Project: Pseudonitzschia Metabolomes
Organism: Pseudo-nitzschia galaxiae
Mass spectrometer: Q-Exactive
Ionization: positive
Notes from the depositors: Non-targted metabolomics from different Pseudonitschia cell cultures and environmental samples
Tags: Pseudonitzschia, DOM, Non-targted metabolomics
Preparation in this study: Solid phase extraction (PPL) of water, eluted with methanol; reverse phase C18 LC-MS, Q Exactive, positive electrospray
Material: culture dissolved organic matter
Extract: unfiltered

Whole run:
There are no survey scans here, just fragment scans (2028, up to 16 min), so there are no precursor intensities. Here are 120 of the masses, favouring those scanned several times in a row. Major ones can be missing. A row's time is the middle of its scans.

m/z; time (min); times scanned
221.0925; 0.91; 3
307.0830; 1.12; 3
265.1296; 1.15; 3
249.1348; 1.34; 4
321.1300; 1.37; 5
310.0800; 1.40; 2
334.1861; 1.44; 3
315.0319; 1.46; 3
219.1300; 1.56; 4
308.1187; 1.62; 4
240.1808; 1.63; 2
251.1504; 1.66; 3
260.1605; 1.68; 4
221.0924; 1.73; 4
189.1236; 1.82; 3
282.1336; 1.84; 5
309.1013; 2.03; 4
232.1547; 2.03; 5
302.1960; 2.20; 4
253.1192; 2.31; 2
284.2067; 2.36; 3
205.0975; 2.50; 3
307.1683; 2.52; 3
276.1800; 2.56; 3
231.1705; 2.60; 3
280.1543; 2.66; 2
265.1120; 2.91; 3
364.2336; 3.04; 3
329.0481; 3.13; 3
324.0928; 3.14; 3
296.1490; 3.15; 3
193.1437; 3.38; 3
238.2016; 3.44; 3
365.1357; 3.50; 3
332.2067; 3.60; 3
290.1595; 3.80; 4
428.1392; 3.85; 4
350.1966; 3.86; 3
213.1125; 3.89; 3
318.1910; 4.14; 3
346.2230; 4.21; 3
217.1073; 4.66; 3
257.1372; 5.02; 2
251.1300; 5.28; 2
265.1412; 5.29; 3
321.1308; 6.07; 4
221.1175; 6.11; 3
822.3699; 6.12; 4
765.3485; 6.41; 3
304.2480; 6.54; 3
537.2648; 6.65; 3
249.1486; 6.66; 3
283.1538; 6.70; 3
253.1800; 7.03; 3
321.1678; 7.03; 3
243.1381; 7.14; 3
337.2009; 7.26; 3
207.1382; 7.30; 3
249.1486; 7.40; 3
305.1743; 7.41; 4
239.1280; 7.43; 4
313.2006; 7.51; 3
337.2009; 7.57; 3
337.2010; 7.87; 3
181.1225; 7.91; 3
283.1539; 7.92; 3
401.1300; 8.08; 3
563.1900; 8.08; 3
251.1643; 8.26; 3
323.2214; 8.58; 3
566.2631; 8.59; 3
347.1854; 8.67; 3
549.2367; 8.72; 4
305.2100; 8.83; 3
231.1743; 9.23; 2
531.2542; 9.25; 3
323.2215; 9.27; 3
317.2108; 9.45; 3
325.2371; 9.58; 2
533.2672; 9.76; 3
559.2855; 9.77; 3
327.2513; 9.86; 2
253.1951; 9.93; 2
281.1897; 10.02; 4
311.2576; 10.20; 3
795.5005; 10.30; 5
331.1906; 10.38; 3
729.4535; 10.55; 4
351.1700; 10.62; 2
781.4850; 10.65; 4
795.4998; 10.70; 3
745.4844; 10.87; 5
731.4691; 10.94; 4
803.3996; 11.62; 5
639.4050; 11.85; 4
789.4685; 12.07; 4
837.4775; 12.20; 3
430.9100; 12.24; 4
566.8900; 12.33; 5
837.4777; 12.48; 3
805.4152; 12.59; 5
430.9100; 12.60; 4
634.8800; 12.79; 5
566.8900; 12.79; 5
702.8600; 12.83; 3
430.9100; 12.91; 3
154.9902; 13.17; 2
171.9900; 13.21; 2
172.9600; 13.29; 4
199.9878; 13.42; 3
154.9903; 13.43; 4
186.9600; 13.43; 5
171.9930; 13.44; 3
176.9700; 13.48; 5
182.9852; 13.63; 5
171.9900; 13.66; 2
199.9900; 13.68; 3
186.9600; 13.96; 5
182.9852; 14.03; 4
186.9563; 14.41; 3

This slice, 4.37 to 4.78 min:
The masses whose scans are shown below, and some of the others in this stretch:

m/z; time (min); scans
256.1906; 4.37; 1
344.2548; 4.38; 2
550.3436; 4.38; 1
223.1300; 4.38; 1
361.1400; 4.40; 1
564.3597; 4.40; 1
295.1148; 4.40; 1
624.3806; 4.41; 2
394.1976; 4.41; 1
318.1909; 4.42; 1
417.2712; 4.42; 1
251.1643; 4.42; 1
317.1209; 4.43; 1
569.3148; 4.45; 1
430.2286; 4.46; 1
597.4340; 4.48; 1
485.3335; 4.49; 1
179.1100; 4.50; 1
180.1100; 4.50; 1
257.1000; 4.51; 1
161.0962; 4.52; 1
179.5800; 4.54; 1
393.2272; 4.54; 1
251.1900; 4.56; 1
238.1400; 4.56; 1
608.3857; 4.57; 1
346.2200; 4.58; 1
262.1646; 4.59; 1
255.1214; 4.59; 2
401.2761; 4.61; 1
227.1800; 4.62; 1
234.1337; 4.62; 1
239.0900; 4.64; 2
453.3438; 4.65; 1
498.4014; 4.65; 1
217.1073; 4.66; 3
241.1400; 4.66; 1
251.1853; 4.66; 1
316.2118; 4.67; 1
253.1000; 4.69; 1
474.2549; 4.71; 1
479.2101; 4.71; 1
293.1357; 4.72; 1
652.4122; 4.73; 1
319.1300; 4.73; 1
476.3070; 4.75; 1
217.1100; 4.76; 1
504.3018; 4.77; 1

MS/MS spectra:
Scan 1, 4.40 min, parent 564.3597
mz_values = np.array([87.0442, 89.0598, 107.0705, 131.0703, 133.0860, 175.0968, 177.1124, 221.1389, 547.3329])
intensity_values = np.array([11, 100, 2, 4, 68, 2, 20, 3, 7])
[M+NH4]+ of dodecaethylene glycol (C24H50O13); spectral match. OCCOCCOCCOCCOCCOCCOCCOCCOCCOCCOCCOCCO.
Peak assignments:
87.0442: C4H7O2+
89.0598: C4H9O2+ from *CCOCCO
131.0703: C6H11O3+
133.0860: C6H13O3+ from *CCOCCOCCO
175.0968: C8H15O4+
177.1124: C8H17O4+ from *CCOCCOCCOCCO
221.1389: C10H21O5+ from *CCOCCOCCOCCOCCO
547.3329: C24H51O13+

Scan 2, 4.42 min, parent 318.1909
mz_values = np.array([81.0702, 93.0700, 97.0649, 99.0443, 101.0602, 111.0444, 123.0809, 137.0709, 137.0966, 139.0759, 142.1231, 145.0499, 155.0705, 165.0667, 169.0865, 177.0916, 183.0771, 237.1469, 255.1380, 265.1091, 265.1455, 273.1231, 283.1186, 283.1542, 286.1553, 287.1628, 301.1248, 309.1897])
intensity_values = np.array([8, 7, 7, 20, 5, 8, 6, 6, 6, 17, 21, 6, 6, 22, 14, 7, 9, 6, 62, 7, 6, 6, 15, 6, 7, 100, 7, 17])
Composition C15H28NO6+; not identified further. This scan alone may not settle the call.

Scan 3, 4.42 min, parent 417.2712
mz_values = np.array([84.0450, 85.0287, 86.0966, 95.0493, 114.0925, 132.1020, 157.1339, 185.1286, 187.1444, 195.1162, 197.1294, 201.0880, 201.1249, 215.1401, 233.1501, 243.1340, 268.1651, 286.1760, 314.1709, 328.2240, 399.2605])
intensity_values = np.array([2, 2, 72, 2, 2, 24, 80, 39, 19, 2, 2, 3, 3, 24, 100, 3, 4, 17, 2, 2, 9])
C19H37N4O6+; most likely C19H36N4O6 as [M+H]+. No structure assigned. (p = 0.98).
Peak assignments:
86.0966: C5H12N+
132.1020: C6H14NO2+
157.1339: C8H17N2O+
185.1286: C9H17N2O2+
187.1444: C9H19N2O2+
215.1401: C10H19N2O3+
233.1501: C10H21N2O4+
286.1760: C13H24N3O4+
399.2605: C19H35N4O5+

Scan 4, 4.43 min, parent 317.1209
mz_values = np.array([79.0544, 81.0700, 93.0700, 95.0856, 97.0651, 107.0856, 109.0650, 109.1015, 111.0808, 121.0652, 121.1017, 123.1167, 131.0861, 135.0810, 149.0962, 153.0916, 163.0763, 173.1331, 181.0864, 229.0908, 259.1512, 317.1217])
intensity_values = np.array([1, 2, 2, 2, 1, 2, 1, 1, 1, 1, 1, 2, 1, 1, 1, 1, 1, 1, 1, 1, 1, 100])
C12H22NaO8+; most likely C12H22O8 as [M+Na]+. No structure assigned. This ion alone may not settle the call. (p = 0.76).
Peak assignments:
79.0544: C6H7+
81.0700: C6H9+
93.0700: C7H9+
95.0856: C7H11+
97.0651: C6H9O+
107.0856: C8H11+
109.0650: C7H9O+
109.1015: C8H13+
111.0808: C7H11O+
121.0652: C8H9O+
121.1017: C9H13+
123.1167: C9H15+
131.0861: C10H11+
135.0810: C9H11O+
149.0962: C10H13O+
153.0916: C9H13O2+
163.0763: C10H11O2+
181.0864: C10H13O3+
317.1217: precursor

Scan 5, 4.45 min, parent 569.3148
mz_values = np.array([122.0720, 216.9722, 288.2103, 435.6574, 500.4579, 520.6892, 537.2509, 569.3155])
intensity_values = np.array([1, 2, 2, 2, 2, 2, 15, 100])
Appears at about the same time as scan 1, and together they fit one molecule, C24H50O13, as [M+NH4]+ there and [M+Na]+ here. The ion is then C24H50NaO13+.

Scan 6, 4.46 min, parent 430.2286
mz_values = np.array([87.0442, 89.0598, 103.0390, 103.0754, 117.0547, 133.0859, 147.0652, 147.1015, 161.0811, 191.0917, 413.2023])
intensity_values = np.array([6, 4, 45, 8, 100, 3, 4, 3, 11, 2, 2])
[M+NH4]+ of C17H32O11, probably COC(=O)COCCOCCOCCOCCOCCOCCOCC(=O)O. (p = 0.74).
Structure candidates for C17H32O11 [M+NH4]+, most likely first:
COC(=O)COCCOCCOCCOCCOCCOCCOCC(=O)O 0.74
not listed 0.26
Peak assignments:
87.0442: C4H7O2+
103.0390: C4H7O3+
103.0754: C5H11O2+
117.0547: C5H9O3+ from *CCOCC(=O)OC
147.0652: C6H11O4+
161.0811: C7H13O4+ from *CCOCCOCC(=O)OC

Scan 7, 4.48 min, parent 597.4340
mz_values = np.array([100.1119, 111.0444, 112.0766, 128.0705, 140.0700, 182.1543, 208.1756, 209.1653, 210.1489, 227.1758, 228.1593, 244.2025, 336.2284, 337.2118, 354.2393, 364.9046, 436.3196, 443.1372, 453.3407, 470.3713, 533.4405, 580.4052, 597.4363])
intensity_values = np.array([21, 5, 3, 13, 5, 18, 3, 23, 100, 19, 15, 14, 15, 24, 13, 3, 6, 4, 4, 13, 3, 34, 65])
C30H57N6O6+; most likely C30H56N6O6 as [M+H]+. No structure assigned. (p = 0.94).
Structure candidates for C30H56N6O6 [M+H]+, most likely first:
NC(=O)CCCCC(=O)NCCCCCCNC(=O)CCCCC(=O)NCCCCCCNC(=O)CCCCC(N)=O (in silico) 0.14
not listed 0.86
Peak assignments:
100.1119: C6H14N+
111.0444: C6H7O2+
128.0705: C6H10NO2+
140.0700: C7H10NO2+
182.1543: C11H20NO+
209.1653: C12H21N2O+
210.1489: C12H20NO2+
227.1758: C12H23N2O2+
228.1593: C12H22NO3+
244.2025: C12H26N3O2+
336.2284: C18H30N3O3+
337.2118: C18H29N2O4+
354.2393: C18H32N3O4+
470.3713: C24H48N5O4+
597.4363: precursor

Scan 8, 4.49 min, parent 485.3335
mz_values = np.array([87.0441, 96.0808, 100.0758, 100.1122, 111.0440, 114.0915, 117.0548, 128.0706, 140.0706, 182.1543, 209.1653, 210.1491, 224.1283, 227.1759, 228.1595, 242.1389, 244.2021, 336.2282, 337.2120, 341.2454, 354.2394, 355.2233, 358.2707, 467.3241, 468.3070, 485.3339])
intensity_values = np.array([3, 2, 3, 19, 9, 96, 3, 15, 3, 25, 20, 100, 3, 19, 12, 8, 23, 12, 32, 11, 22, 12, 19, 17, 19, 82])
C24H45N4O6+; most likely C24H44N4O6 as [M+H]+. No structure assigned. (p = 0.98). Class: Fatty Acyls.
Peak assignments:
100.1122: C6H14N+
111.0440: C6H7O2+
114.0915: C6H12NO+
128.0706: C6H10NO2+
182.1543: C11H20NO+
209.1653: C12H21N2O+
210.1491: C12H20NO2+
227.1759: C12H23N2O2+
228.1595: C12H22NO3+
242.1389: C12H20NO4+
244.2021: C12H26N3O2+
336.2282: C18H30N3O3+
337.2120: C18H29N2O4+
341.2454: C21H31N3O+•
354.2394: C18H32N3O4+
355.2233: C18H31N2O5+
358.2707: C18H36N3O4+
467.3241: C24H43N4O5+
468.3070: C24H42N3O6+
485.3339: precursor

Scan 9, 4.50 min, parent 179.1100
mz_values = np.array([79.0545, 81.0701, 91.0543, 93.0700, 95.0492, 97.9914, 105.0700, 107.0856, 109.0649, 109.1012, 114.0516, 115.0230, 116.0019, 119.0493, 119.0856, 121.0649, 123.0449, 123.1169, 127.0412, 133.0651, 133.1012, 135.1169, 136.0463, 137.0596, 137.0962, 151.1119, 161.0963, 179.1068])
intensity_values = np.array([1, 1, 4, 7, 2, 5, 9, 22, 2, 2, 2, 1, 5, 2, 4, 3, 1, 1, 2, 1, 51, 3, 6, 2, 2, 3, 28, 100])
Unknown.

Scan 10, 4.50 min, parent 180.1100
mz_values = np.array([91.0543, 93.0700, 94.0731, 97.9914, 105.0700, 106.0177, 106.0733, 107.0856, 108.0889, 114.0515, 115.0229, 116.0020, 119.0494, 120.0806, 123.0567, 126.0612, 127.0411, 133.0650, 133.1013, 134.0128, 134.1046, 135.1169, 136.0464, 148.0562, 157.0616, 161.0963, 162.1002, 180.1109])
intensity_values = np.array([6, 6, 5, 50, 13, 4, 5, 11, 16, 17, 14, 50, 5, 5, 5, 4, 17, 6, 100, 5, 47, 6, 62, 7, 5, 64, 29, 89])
Composition C11H15O2+; not identified further. The selected precursor is its M+1 isotope peak.

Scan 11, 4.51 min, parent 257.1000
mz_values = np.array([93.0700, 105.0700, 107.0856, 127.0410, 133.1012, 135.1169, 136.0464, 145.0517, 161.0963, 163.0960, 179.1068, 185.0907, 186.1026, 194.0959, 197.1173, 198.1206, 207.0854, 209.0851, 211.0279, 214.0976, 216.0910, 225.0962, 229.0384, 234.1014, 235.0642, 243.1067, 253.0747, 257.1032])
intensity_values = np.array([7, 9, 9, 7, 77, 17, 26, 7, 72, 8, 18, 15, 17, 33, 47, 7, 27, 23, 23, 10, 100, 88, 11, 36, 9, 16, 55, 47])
By mass alone: 133.1012 C10H13+, 107.0856 C8H11+, 105.0700 C8H9+, 93.0700 C7H9+.

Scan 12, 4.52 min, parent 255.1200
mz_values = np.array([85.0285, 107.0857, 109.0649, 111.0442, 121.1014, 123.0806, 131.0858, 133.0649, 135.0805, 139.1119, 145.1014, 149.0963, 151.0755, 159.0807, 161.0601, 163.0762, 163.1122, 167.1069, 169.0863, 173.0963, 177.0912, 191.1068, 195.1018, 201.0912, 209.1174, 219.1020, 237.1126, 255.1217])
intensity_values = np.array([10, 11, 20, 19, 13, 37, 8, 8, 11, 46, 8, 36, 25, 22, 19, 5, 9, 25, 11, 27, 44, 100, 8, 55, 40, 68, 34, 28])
Tentative composition C11H20NaO5+. This spectrum alone may not be enough to confirm it.

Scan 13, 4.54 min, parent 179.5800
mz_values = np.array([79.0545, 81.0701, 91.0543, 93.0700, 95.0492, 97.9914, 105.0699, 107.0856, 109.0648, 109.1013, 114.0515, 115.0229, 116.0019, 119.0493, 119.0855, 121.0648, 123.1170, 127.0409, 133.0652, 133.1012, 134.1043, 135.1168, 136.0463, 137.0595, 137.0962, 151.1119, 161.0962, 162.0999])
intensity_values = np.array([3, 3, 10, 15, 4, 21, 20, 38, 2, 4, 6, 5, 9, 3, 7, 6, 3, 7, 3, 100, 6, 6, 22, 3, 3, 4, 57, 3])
Not annotated.

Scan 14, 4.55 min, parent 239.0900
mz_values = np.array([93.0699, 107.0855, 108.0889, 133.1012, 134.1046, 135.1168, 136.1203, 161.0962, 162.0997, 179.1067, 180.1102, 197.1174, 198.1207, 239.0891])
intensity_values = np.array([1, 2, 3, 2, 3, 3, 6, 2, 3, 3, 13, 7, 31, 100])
Composition C10H16NaO5+; not identified further. This ion alone may not settle the call.

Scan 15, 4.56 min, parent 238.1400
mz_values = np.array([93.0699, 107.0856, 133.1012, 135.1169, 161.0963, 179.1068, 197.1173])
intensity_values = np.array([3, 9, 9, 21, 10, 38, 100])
Not annotated.

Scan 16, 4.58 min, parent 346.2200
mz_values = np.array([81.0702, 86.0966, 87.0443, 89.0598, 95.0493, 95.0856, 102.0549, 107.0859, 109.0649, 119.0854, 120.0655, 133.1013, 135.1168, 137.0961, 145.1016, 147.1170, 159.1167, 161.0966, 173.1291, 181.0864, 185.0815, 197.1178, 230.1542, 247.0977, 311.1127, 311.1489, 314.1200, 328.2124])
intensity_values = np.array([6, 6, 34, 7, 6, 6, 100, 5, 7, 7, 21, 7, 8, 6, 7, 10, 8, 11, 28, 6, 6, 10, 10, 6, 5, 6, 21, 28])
By mass alone: 159.1167 C12H15+, 147.1170 C11H15+, 145.1016 C11H13+, 137.0961 C9H13O+, 135.1168 C10H15+, 133.1013 C10H13+, 120.0655 C4H10NO3+, 119.0854 C9H11+, 109.0649 C7H9O+, 107.0859 C8H11+, 102.0549 C4H8NO2+, 95.0856 C7H11+, 95.0493 C6H7O+, 89.0598 C4H9O2+, 87.0443 C4H7O2+, 86.0966 C5H12N+, 81.0702 C6H9+.

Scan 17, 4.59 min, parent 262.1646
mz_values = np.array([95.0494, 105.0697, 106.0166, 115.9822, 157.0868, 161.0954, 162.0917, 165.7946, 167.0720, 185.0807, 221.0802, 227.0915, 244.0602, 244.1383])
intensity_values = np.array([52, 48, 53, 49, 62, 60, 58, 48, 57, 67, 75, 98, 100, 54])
Tentative composition C12H24NO5+. This spectrum alone may not be enough to confirm it.

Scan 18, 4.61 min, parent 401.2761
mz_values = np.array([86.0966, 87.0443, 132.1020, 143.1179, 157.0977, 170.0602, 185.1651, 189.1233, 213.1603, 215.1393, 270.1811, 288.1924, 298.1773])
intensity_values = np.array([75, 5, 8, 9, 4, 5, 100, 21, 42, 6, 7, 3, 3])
C19H37N4O5+; most likely C19H36N4O5 as [M+H]+. No structure assigned. (p = 0.99). Class: Polypeptides.
Peak assignments:
86.0966: C5H12N+
87.0443: C4H7O2+
132.1020: C6H14NO2+
143.1179: C7H15N2O+
157.0977: C7H13N2O2+
170.0602: C11H8NO+
185.1651: C10H21N2O+
189.1233: C8H17N2O3+
213.1603: C11H21N2O2+
215.1393: C10H19N2O3+
270.1811: C13H24N3O3+

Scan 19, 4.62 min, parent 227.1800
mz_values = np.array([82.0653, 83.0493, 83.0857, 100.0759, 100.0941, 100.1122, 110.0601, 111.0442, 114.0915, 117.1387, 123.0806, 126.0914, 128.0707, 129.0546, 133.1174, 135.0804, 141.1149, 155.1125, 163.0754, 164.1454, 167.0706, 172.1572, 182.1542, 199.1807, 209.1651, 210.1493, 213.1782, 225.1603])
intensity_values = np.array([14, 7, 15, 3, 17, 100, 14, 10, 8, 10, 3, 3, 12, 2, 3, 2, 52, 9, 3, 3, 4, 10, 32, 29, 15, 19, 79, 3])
By mass alone: 83.0857 C6H11+.

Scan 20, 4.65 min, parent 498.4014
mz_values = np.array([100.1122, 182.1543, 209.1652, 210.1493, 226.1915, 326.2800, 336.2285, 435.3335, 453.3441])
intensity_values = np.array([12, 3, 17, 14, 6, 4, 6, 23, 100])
Tentative composition C25H56NO8+. This spectrum alone may not be enough to confirm it. (p = 0.54).
Structure candidates for C25H52O8 [M+NH4]+, most likely first:
CCCCCCCCCCCOCCOCCOCCOCCOCCOCCOCCO 0.29
not listed 0.71
Peak assignments:
210.1493: C12H20NO2+
435.3335: C23H47O7+
453.3441: C23H49O8+

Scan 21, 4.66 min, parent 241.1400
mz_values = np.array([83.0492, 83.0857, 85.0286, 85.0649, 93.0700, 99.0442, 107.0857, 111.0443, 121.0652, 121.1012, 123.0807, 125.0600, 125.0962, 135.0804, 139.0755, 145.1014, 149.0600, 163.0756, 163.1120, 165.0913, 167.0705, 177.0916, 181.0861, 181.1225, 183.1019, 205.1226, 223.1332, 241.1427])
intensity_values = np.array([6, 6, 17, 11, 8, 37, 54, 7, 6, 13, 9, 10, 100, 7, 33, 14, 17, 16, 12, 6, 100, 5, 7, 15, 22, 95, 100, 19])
By mass alone: 85.0649 C5H9O+, 83.0857 C6H11+.

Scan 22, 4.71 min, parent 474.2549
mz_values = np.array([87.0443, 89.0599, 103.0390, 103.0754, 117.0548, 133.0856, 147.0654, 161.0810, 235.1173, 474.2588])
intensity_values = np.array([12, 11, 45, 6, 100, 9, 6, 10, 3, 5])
[M+NH4]+ of C19H36O12, probably COC(=O)COCCOCCOCCOCCOCCOCCOCCOCC(=O)O. (p = 0.72).
Structure candidates for C19H36O12 [M+NH4]+, most likely first:
COC(=O)COCCOCCOCCOCCOCCOCCOCCOCC(=O)O 0.72
not listed 0.28
Peak assignments:
87.0443: C4H7O2+
89.0599: C4H9O2+
103.0390: C4H7O3+
103.0754: C5H11O2+
117.0548: C5H9O3+ from *CCOCC(=O)OC
133.0856: C6H13O3+
147.0654: C6H11O4+
161.0810: C7H13O4+ from *CCOCCOCC(=O)OC
474.2588: precursor

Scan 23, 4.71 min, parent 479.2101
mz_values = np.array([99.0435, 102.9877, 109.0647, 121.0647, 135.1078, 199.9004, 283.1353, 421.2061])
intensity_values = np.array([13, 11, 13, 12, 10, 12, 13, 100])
Comes out with scan 22, and together they fit one molecule, C19H36O12, as [M+NH4]+ there and [M+Na]+ here. [M+Na]+ of C19H36O12; best candidate, uncertain: COC(=O)COCCOCCOCCOCCOCCOCCOCCOCC(=O)O. This ion alone may not settle the call. (p = 0.67).
Peak assignments:
99.0435: C5H7O2+
109.0647: C7H9O+
121.0647: C8H9O+

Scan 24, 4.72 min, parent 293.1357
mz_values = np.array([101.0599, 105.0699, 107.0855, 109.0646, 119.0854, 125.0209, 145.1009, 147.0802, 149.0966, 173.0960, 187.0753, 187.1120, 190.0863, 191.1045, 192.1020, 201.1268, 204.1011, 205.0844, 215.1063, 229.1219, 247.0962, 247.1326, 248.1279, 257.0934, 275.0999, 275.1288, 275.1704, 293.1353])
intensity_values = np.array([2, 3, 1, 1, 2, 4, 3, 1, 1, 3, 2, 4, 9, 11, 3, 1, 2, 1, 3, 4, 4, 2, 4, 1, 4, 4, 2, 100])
C14H22NaO5+; most likely C14H22O5 as [M+Na]+. No structure assigned. (p = 0.90).
Peak assignments:
101.0599: C5H9O2+
105.0699: C8H9+
107.0855: C8H11+
109.0646: C7H9O+
119.0854: C9H11+
125.0209: C4H6NaO3+
145.1009: C11H13+
147.0802: C10H11O+
149.0966: C10H13O+
173.0960: C12H13O+
187.0753: C12H11O2+
187.1120: C13H15O+
191.1045: C10H16NaO2+
201.1268: C14H17O+
205.0844: C10H14NaO3+
215.1063: C14H15O2+
293.1353: precursor

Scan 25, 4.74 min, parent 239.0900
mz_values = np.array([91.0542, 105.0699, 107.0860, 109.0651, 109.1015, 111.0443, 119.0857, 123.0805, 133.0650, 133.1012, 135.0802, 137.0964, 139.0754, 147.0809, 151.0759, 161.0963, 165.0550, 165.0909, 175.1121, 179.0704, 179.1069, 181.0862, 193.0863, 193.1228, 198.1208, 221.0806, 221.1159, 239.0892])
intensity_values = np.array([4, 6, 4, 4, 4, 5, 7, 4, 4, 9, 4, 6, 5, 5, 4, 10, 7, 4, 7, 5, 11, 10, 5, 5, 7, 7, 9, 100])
Precursor loses H2O to 221.0806. By mass alone: 151.0759 C9H11O2+, 137.0964 C9H13O+, 135.0802 C9H11O+, 133.1012 C10H13+, 123.0805 C8H11O+, 119.0857 C9H11+, 111.0443 C6H7O2+, 109.1015 C8H13+, 109.0651 C7H9O+, 107.0860 C8H11+, 105.0699 C8H9+, 91.0542 C7H7+. Commonly read as 91.0542 (benzyl or tropylium), though other structures fit.

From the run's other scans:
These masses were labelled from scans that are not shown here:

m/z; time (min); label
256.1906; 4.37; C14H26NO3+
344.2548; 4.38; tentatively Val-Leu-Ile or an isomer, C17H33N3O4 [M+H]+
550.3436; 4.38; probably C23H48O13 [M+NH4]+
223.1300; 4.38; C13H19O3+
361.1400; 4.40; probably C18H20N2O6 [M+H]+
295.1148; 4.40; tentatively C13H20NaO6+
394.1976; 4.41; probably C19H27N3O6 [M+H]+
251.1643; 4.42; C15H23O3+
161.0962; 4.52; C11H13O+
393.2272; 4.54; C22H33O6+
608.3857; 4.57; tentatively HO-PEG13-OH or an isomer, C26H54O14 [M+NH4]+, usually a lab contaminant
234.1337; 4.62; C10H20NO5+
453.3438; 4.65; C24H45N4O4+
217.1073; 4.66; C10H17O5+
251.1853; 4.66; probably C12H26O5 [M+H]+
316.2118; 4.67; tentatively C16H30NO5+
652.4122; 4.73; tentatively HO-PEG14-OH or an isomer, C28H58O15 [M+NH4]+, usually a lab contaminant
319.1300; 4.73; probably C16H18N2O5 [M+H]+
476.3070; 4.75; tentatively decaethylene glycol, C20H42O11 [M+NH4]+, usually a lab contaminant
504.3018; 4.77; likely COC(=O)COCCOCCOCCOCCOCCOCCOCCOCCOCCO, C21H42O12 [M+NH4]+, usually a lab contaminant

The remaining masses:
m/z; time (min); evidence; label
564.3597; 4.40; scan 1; putatively dodecaethylene glycol, C24H50O13 [M+NH4]+, usually a lab contaminant
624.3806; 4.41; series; likely a PEG-type polymer or detergent, one of a series 44.026 Da apart in neutral mass
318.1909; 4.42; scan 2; probably C15H28NO6+
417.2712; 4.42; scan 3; probably C19H36N4O6 [M+H]+
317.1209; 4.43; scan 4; probably C12H22O8 [M+Na]+
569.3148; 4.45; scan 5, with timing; probably [M+Na]+ of the molecule that gives 564.3597 (putatively dodecaethylene glycol), usually a lab contaminant
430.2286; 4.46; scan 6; likely COC(=O)COCCOCCOCCOCCOCCOCCOCC(=O)O, C17H32O11 [M+NH4]+, usually a lab contaminant
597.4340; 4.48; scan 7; probably C30H56N6O6 [M+H]+
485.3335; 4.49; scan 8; probably C24H44N4O6 [M+H]+
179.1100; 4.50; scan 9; unknown
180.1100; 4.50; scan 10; perhaps an isotope peak of C11H15O2+
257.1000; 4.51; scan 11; unknown
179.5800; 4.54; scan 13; unknown
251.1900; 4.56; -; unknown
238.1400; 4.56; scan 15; unknown
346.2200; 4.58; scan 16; unknown
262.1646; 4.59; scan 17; tentatively C12H24NO5+
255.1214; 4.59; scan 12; tentatively C11H20NaO5+
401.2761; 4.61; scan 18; probably C19H36N4O5 [M+H]+
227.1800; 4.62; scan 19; unknown
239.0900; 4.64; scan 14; probably C10H16NaO5+
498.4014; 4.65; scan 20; tentatively C25H56NO8+
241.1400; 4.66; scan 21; unknown
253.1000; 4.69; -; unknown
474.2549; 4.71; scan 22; likely COC(=O)COCCOCCOCCOCCOCCOCCOCCOCC(=O)O, C19H36O12 [M+NH4]+, usually a lab contaminant
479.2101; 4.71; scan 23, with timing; probably [M+Na]+ of the molecule that gives 474.2549 (likely COC(=O)COCCOCCOCCOCCOCCOCCOCCOCC(=O)O), usually a lab contaminant
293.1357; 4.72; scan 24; probably C14H22O5 [M+Na]+
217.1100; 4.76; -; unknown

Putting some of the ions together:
- At 4.40 min, 2 masses probably come from one molecule, putatively dodecaethylene glycol (C24H50O13), usually a lab contaminant: 564.3597 [M+NH4]+ and 569.3148 [M+Na]+.
- At 4.71 min, 2 masses probably come from one molecule, likely COC(=O)COCCOCCOCCOCCOCCOCCOCCOCC(=O)O (C19H36O12), usually a lab contaminant: 474.2549 [M+NH4]+ and 479.2101 [M+Na]+.